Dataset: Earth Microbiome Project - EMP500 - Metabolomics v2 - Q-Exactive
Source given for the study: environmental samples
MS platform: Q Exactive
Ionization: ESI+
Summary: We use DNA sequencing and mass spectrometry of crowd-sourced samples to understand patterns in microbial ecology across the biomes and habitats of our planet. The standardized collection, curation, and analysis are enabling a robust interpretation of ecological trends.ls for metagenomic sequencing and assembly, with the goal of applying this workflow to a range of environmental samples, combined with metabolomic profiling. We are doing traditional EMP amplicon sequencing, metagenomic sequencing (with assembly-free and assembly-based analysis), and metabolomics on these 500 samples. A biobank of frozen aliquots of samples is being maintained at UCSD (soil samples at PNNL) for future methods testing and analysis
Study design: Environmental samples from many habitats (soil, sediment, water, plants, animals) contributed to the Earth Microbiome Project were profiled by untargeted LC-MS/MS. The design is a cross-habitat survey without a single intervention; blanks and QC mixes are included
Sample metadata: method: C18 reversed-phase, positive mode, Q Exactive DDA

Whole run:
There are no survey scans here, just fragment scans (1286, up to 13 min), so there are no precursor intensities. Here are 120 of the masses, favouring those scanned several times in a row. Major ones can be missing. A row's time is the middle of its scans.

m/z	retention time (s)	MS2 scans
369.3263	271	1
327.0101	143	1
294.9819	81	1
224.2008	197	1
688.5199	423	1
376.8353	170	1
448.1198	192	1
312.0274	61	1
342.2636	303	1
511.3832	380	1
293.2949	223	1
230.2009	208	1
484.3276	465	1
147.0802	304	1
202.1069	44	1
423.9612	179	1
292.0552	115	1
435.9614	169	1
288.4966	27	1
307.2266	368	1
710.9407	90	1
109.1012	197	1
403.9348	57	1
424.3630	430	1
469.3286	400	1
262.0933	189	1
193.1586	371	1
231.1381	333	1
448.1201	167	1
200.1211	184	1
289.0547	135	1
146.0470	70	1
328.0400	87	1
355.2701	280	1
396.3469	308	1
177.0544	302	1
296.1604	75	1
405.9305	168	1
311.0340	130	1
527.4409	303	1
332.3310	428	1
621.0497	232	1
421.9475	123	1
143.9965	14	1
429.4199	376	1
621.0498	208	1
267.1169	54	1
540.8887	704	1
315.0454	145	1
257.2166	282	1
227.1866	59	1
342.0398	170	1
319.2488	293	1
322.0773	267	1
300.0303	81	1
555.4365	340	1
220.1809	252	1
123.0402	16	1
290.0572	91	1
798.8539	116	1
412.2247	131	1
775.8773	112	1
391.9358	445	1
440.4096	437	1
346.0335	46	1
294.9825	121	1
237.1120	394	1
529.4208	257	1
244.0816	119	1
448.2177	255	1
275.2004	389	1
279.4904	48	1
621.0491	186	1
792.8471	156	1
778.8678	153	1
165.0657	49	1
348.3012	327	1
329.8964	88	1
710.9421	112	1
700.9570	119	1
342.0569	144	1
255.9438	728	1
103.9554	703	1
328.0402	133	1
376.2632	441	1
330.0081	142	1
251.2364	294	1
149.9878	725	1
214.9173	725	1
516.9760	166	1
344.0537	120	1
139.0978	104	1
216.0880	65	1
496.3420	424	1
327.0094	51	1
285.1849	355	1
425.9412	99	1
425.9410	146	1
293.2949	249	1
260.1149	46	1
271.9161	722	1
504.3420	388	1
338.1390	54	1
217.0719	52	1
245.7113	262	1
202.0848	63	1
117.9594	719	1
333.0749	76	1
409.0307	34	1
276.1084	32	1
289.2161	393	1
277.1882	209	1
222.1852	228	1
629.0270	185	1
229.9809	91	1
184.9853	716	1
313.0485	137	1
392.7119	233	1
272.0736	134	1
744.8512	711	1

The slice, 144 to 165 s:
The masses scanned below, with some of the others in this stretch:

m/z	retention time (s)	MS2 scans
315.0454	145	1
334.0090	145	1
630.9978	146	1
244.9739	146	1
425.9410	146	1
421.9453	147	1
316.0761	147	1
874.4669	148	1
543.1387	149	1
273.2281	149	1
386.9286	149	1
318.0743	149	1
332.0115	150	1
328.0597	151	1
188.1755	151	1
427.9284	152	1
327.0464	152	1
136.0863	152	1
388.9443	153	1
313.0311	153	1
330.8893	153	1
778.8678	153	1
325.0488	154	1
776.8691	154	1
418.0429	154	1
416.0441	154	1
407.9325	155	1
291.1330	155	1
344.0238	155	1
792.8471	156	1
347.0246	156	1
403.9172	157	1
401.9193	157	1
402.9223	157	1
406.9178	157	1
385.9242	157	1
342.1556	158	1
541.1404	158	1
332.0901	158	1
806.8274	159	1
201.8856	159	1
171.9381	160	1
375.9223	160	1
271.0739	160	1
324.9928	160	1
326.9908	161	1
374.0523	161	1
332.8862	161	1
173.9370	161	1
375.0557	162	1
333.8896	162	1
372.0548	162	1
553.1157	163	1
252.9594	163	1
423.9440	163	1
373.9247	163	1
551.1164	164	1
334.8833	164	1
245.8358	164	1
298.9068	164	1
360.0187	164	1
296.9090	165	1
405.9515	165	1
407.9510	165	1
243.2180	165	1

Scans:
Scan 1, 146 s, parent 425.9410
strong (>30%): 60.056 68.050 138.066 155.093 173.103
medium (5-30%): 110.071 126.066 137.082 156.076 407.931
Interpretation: Mass differences fit H2O to 407.931. By mass alone: 173.103 C6H13N4O2+, 156.076 C6H10N3O2+, 155.093 C6H11N4O+, 138.066 C6H8N3O+, 137.082 C6H9N4+, 126.066 C5H8N3O+, 110.071 C5H8N3+, 68.050 C4H6N+.

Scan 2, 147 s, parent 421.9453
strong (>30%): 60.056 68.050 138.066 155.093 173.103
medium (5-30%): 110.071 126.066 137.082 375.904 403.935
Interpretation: Ion C11H14Br2N5O3+, likely [M+H]+ of C11H13Br2N5O3; structure open. Estimated probability 0.98.
Peak formulas, by exact mass:
- 403.935 C11H12Br2N5O2+ loss of H2O
- 375.904 C9H8Br2N5O2+ loss of C2H6O
- 173.103 C6H13N4O2+
- 155.093 C6H11N4O+
- 138.066 C6H8N3O+
- 137.082 C6H9N4+
- 126.066 C5H8N3O+
- 110.071 C5H8N3+
- 68.050 C4H6N+
Structure candidates for C11H13Br2N5O3 [M+H]+, most likely first:
- NC1=NC(O)(CCCNC(=O)c2cc(Br)c(Br)[nH]2)C(=O)N1: 0.07
- N=C1NC(=O)C(CC(O)CNC(=O)c2cc(Br)c(Br)[nH]2)N1 (in silico): 0.04
- other: 0.89

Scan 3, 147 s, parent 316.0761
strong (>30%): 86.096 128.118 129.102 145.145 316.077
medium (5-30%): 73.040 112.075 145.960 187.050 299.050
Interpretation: Mass differences fit NH3 to 299.050. By mass alone: 112.075 C6H10NO+, 86.096 C5H12N+, 73.040 C2H5N2O+.

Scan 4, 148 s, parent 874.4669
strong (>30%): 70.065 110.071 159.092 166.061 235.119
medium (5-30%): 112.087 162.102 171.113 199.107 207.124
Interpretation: By mass alone: 171.113 C8H15N2O2+, 162.102 C9H12N3+, 159.092 C10H11N2+, 112.087 C5H10N3+, 110.071 C5H8N3+, 70.065 C4H8N+.

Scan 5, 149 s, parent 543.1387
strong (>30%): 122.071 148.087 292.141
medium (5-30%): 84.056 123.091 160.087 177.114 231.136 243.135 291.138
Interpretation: By mass alone: 160.087 C9H10N3+, 148.087 C8H10N3+, 123.091 C7H11N2+, 122.071 C6H8N3+, 84.056 C3H6N3+.

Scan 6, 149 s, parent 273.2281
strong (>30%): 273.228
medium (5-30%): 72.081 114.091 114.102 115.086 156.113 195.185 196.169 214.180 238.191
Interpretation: Ion C13H29N4O2+, likely [M+H]+ of C13H28N4O2; structure open. Estimated probability 0.99.
Peak formulas, by exact mass:
- 273.228 precursor
- 238.191 C13H24N3O+ loss of H2O + NH3
- 214.180 C12H24NO2+ loss of CH5N3
- 196.169 C12H22NO+ loss of CH7N3O
- 195.185 C12H23N2+ loss of CH6N2O2
- 156.113 C7H14N3O+ loss of C6H15NO
- 115.086 C5H11N2O+ loss of C8H18N2O
- 114.102 C5H12N3+ loss of C8H17NO2
- 114.091 C6H12NO+ loss of C7H17N3O
- 72.081 C4H10N+
Structure candidates for C13H28N4O2 [M+H]+, most likely first:
- CCCCCC(O)CC(=O)NCCCCNC(=N)N (in silico): 0.18
- other: 0.82

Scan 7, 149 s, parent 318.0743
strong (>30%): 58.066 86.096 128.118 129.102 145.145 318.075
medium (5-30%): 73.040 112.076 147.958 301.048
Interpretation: Mass differences fit NH3 to 301.048. By mass alone: 129.102 C6H13N2O+, 128.118 C6H14N3+, 112.076 C6H10NO+, 86.096 C5H12N+, 73.040 C2H5N2O+, 58.066 C3H8N+.

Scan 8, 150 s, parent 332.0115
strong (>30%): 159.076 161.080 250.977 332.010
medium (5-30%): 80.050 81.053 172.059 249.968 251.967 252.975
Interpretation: By mass alone: 80.050 C5H6N+.

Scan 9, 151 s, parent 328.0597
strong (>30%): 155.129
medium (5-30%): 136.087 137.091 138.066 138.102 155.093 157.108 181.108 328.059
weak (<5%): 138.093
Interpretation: By mass alone: 138.102 C7H12N3+, 138.066 C6H8N3O+, 136.087 C7H10N3+.

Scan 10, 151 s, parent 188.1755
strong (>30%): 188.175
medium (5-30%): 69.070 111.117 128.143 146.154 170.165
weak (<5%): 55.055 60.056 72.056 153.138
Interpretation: Ion C9H22N3O+, likely [M+H]+ of C9H21N3O; structure open. Estimated probability 0.99.
Peak formulas, by exact mass:
- 188.175 precursor
- 170.165 C9H20N3+ loss of H2O
- 153.138 C9H17N2+ loss of H2O + NH3
- 146.154 C8H20NO+ loss of CH2N2
- 128.143 C8H18N+ loss of CH4N2O
- 111.117 C8H15+ loss of CH7N3O
- 69.070 C5H9+ loss of C4H13N3O
- 55.055 C4H7+ loss of C5H15N3O

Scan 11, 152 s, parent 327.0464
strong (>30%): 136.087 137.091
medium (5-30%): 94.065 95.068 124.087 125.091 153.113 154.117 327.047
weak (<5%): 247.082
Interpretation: Ion formula probably C15H12NaO7+. This ion alone may not settle the call. Much of the strong signal is not assigned to this ion.

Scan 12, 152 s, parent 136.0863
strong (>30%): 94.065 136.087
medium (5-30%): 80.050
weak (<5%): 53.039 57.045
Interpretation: Composition C7H10N3+; not identified further. Estimated probability 0.99.
Peak formulas, by exact mass:
- 136.087 precursor
- 94.065 C6H8N+ loss of CH2N2
- 80.050 C5H6N+ loss of C2H4N2
Structure candidates for C7H9N3 [M+H]+, most likely first:
- (1-methylpyrrol-2-yl)methylcyanamide, Cn1cccc1CNC#N: 0.12
- 2-methyl-2,7-diazabicyclo[4.1.0]hept-3-ene-7-carbonitrile, CN1C=CCC2C1N2C#N: 0.03
- other: 0.85

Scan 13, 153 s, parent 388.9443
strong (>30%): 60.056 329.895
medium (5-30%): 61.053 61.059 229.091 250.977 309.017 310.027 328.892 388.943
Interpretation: Ion formula probably C11H12Br2N5O+. What was isolated is the M+1 isotope of that ion.

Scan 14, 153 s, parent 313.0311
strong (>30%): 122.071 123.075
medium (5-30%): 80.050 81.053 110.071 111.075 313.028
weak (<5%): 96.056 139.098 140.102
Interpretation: By mass alone: 110.071 C5H8N3+, 80.050 C5H6N+.

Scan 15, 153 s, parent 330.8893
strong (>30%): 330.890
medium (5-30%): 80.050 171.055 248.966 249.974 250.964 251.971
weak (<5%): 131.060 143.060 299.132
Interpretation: Reads as inorganic or metal-containing ion. Estimated probability 0.80.

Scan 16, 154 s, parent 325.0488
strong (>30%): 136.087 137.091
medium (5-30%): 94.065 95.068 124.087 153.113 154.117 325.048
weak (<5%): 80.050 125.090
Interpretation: By mass alone: 124.087 C6H10N3+, 94.065 C6H8N+.

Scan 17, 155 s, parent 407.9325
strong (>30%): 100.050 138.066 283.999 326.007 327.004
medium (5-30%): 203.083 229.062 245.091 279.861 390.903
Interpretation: By mass alone: 138.066 C6H8N3O+, 100.050 C3H6N3O+.

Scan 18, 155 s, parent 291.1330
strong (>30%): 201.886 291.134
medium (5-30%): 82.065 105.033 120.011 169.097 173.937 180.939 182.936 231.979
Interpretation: Ion formula probably C15H19N2O4+. A better scan would help confirm this. Much of the strong signal is not assigned to this ion.

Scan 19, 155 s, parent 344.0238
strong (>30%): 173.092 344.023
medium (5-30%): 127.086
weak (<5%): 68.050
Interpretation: [M+H]+ of C12H14BrN3O4; best candidate, uncertain: manzacidin A, CC1(COC(=O)c2cc(Br)c[nH]2)CC(C(=O)O)N=CN1. Estimated probability 0.66.
Peak formulas, by exact mass:
- 344.023 precursor
- 173.092 C7H13N2O3+ loss of C5H2BrNO
- 127.086 C6H11N2O+
Structure candidates for C12H14BrN3O4 [M+H]+, most likely first:
- manzacidin A, CC1(COC(=O)c2cc(Br)c[nH]2)CC(C(=O)O)N=CN1: 0.66
- CC1(COC(=O)c2ccc(Br)[nH]2)CC(C(=O)O)N=CN1: 0.04
- other: 0.30

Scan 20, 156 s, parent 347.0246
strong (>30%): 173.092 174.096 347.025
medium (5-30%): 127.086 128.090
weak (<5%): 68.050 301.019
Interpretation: By mass alone: 127.086 C6H11N2O+.

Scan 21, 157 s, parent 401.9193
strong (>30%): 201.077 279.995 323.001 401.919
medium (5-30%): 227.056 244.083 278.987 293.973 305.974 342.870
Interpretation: Ion C11H10Br2N5O2+, likely [M+H]+ of C11H9Br2N5O2; structure open. Estimated probability 0.99.
Peak formulas, by exact mass:
- 401.919 precursor
- 342.870 C10H5Br2N2O2+ loss of CH5N3
- 323.001 C11H10BrN5O2+•
- 279.995 C10H9BrN4O+•
- 278.987 C10H8BrN4O+ loss of CH2BrNO
- 201.077 C10H9N4O+
Structure candidates for C11H9Br2N5O2 [M+H]+, most likely first:
- Nc1nc(O)c(C2=CCNC(=O)c3[nH]c(Br)c(Br)c32)[nH]1: 0.46
- other: 0.54

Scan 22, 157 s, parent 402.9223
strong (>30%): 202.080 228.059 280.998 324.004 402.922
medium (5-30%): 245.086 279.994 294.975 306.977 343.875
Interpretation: Composition C11H10Br2N5O2+; not identified further. What was isolated is the M+1 isotope of that ion.

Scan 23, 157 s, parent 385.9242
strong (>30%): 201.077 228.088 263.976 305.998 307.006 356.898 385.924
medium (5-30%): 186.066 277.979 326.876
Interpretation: Ion C11H10Br2N5O+, likely [M+H]+ of C11H9Br2N5O; structure open. Estimated probability 0.99.
Peak formulas, by exact mass:
- 385.924 precursor
- 356.898 C10H7Br2N4O+ loss of CH3N
- 326.876 C10H5Br2N2O+ loss of CH5N3
- 307.006 C11H10BrN5O+•
- 305.998 C11H9BrN5O+ loss of HBr
- 277.979 C10H7BrN4O+•
- 263.976 C10H7BrN3O+ loss of CH3BrN2
- 201.077 C10H9N4O+ loss of CHBr2N
- 186.066 C10H8N3O+ loss of CH2Br2N2
Structure candidates for C11H9Br2N5O [M+H]+, most likely first:
- Stevensine, Nc1nc(C2=CCNC(=O)c3[nH]c(Br)c(Br)c32)c[nH]1: 0.17
- N=c1[nH]cc(C2=CCNC(=O)c3[nH]cc(Br)c32)n1Br: 0.07
- other: 0.76

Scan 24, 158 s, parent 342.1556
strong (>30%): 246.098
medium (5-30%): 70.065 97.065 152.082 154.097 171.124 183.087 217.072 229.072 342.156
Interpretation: Ion formula probably C17H20N5O3+. Estimated probability 0.88.
Peak formulas, by exact mass:
- 342.156 precursor
- 246.098 C11H12N5O2+ loss of C6H8O
- 229.072 C11H9N4O2+ loss of C6H11NO
- 217.072 C10H9N4O2+ loss of C7H11NO
- 183.087 C7H11N4O2+ loss of C10H9NO
- 171.124 C7H15N4O+ loss of C10H5NO2
- 154.097 C7H12N3O+ loss of C10H8N2O2
- 152.082 C7H10N3O+ loss of C10H10N2O2
- 97.065 C6H9O+
- 70.065 C4H8N+

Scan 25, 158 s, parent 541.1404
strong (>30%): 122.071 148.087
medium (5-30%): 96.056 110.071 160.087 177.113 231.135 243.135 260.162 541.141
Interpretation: Level 3: C22H25BrN10O2 | [M+H]+ | Nc1nc(C2C(CNC(=O)c3cc(Br)c[nH]3)C(CNC(=O)c3ccc[nH]3)C2c2cnc(N)[nH]2)c[nH]1 or isomer.
Peak formulas, by exact mass:
- 541.141 precursor
- 260.162 C12H18N7+
- 243.135 C12H15N6+
- 231.135 C11H15N6+
- 160.087 C9H10N3+
- 148.087 C8H10N3+
- 122.071 C6H8N3+
- 110.071 C5H8N3+
- 96.056 C4H6N3+

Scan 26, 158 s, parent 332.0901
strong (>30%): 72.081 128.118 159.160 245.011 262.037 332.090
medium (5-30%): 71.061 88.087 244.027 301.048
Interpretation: Mass differences fit CH5N to 301.048. By mass alone: 128.118 C6H14N3+, 88.087 C3H10N3+, 72.081 C4H10N+, 71.061 C3H7N2+.

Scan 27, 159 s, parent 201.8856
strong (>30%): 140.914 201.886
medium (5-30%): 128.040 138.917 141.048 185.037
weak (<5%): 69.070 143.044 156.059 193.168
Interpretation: Unknown.

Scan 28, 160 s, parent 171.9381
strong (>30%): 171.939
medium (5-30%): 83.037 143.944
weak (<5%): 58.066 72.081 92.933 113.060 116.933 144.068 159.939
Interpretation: Mass differences fit CO to 143.944.

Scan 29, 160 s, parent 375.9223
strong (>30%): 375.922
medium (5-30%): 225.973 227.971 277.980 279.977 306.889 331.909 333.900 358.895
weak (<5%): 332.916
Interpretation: Reads as inorganic or metal-containing ion. Estimated probability 0.80.

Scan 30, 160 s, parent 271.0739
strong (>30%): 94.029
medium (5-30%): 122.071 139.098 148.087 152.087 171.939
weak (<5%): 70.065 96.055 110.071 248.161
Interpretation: By mass alone: 94.029 C5H4NO+. Formula candidates: C14H12ClN4+, score 0.50.

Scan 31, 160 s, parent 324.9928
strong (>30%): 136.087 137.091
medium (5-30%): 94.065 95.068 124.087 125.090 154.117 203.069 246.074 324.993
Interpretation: By mass alone: 124.087 C6H10N3+, 94.065 C6H8N+.

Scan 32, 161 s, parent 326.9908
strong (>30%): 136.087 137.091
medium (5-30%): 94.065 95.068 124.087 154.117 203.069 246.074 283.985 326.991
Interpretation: By mass alone: 124.087 C6H10N3+, 94.065 C6H8N+.

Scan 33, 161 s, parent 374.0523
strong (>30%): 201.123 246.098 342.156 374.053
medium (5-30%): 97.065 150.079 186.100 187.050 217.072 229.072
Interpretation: By mass alone: 97.065 C6H9O+.

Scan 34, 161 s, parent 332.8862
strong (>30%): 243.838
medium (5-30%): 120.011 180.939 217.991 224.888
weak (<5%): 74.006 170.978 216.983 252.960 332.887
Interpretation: Reads as inorganic or metal-containing ion. Estimated probability 0.80.

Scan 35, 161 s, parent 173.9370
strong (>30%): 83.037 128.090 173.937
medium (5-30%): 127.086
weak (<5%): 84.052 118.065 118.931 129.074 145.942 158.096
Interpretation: No confident match or formula.

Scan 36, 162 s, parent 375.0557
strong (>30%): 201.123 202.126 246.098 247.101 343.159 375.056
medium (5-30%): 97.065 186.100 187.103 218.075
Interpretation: By mass alone: 97.065 C6H9O+.

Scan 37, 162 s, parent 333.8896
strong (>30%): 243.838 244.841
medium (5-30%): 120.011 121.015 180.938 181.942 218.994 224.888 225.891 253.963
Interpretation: Reads as inorganic or metal-containing ion. Estimated probability 0.65.

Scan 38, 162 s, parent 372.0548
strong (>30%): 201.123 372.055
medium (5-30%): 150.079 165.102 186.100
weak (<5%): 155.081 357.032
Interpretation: By mass alone: 165.102 C9H13N2O+. Formula candidates: C14H19BrN3O4+, score 0.33.

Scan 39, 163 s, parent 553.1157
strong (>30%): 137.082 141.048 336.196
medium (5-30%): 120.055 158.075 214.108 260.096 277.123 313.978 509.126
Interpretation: Mass differences fit CO2 to 509.126. By mass alone: 137.082 C6H9N4+, 120.055 C6H6N3+.

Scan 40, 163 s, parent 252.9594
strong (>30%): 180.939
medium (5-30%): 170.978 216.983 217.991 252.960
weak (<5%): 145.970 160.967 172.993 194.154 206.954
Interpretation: Ion formula probably C7H7Cl2N2O2S+. Estimated probability 0.65.
Peak formulas, by exact mass:
- 252.960 precursor
- 217.991 C7H7ClN2O2S+•
- 216.983 C7H6ClN2O2S+ loss of HCl
- 180.939 C4H3Cl2N2S+ loss of C3H4O2
- 170.978 C6H4ClN2S+ loss of CH3ClO2

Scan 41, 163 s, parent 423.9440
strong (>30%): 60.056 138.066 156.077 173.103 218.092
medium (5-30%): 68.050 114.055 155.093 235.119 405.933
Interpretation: Mass differences fit H2O to 405.933. By mass alone: 173.103 C6H13N4O2+, 156.077 C6H10N3O2+, 155.093 C6H11N4O+, 138.066 C6H8N3O+, 114.055 C5H8NO2+, 68.050 C4H6N+.

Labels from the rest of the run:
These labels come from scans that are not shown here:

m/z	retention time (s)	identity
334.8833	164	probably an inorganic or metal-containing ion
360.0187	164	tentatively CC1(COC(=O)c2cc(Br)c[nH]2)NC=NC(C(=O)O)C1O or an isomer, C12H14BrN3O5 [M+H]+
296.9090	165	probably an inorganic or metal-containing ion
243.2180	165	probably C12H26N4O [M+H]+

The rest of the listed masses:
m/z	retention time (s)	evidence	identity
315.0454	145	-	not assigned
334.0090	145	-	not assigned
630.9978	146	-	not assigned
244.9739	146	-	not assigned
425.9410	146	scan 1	not assigned
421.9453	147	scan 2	probably C11H13Br2N5O3 [M+H]+
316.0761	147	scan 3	not assigned
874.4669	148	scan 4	not assigned
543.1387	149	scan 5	not assigned
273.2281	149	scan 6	probably C13H28N4O2 [M+H]+
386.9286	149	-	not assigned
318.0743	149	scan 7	not assigned
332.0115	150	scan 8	not assigned
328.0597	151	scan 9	not assigned
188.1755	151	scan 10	probably C9H21N3O [M+H]+
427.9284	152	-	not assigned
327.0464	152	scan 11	tentatively C15H12NaO7+ (the spectrum may be mixed)
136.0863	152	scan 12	C7H10N3+
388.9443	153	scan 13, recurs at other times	perhaps an isotope peak of C11H12Br2N5O+ (perhaps background, or a peak's tail)
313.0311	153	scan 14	not assigned
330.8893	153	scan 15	probably an inorganic or metal-containing ion
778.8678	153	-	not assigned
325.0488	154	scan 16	not assigned
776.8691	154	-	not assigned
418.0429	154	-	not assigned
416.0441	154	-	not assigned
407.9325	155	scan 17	not assigned
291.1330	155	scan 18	tentatively C15H19N2O4+ (the spectrum may be mixed)
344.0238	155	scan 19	tentatively manzacidin A, C12H14BrN3O4 [M+H]+
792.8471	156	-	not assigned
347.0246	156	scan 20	not assigned
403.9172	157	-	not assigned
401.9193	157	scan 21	probably C11H9Br2N5O2 [M+H]+
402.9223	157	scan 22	perhaps an isotope peak of C11H10Br2N5O2+
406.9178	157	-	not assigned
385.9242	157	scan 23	probably C11H9Br2N5O [M+H]+
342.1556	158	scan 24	tentatively C17H20N5O3+
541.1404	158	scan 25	tentatively Nc1nc(C2C(CNC(=O)c3cc(Br)c[nH]3)C(CNC(=O)c3ccc[nH]3)C2c2cnc(N)[nH]2)c[nH]1 or an isomer, C22H25BrN10O2 [M+H]+
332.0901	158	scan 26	not assigned
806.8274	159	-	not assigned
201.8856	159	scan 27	not assigned
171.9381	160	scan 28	not assigned
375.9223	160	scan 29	probably an inorganic or metal-containing ion
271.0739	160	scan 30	not assigned
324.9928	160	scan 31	not assigned
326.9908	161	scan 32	not assigned
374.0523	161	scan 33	not assigned
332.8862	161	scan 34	probably an inorganic or metal-containing ion
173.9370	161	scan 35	not assigned
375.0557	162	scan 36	not assigned
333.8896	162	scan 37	probably an inorganic or metal-containing ion
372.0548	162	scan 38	not assigned
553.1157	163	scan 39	not assigned
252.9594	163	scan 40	tentatively C7H7Cl2N2O2S+
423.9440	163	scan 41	not assigned
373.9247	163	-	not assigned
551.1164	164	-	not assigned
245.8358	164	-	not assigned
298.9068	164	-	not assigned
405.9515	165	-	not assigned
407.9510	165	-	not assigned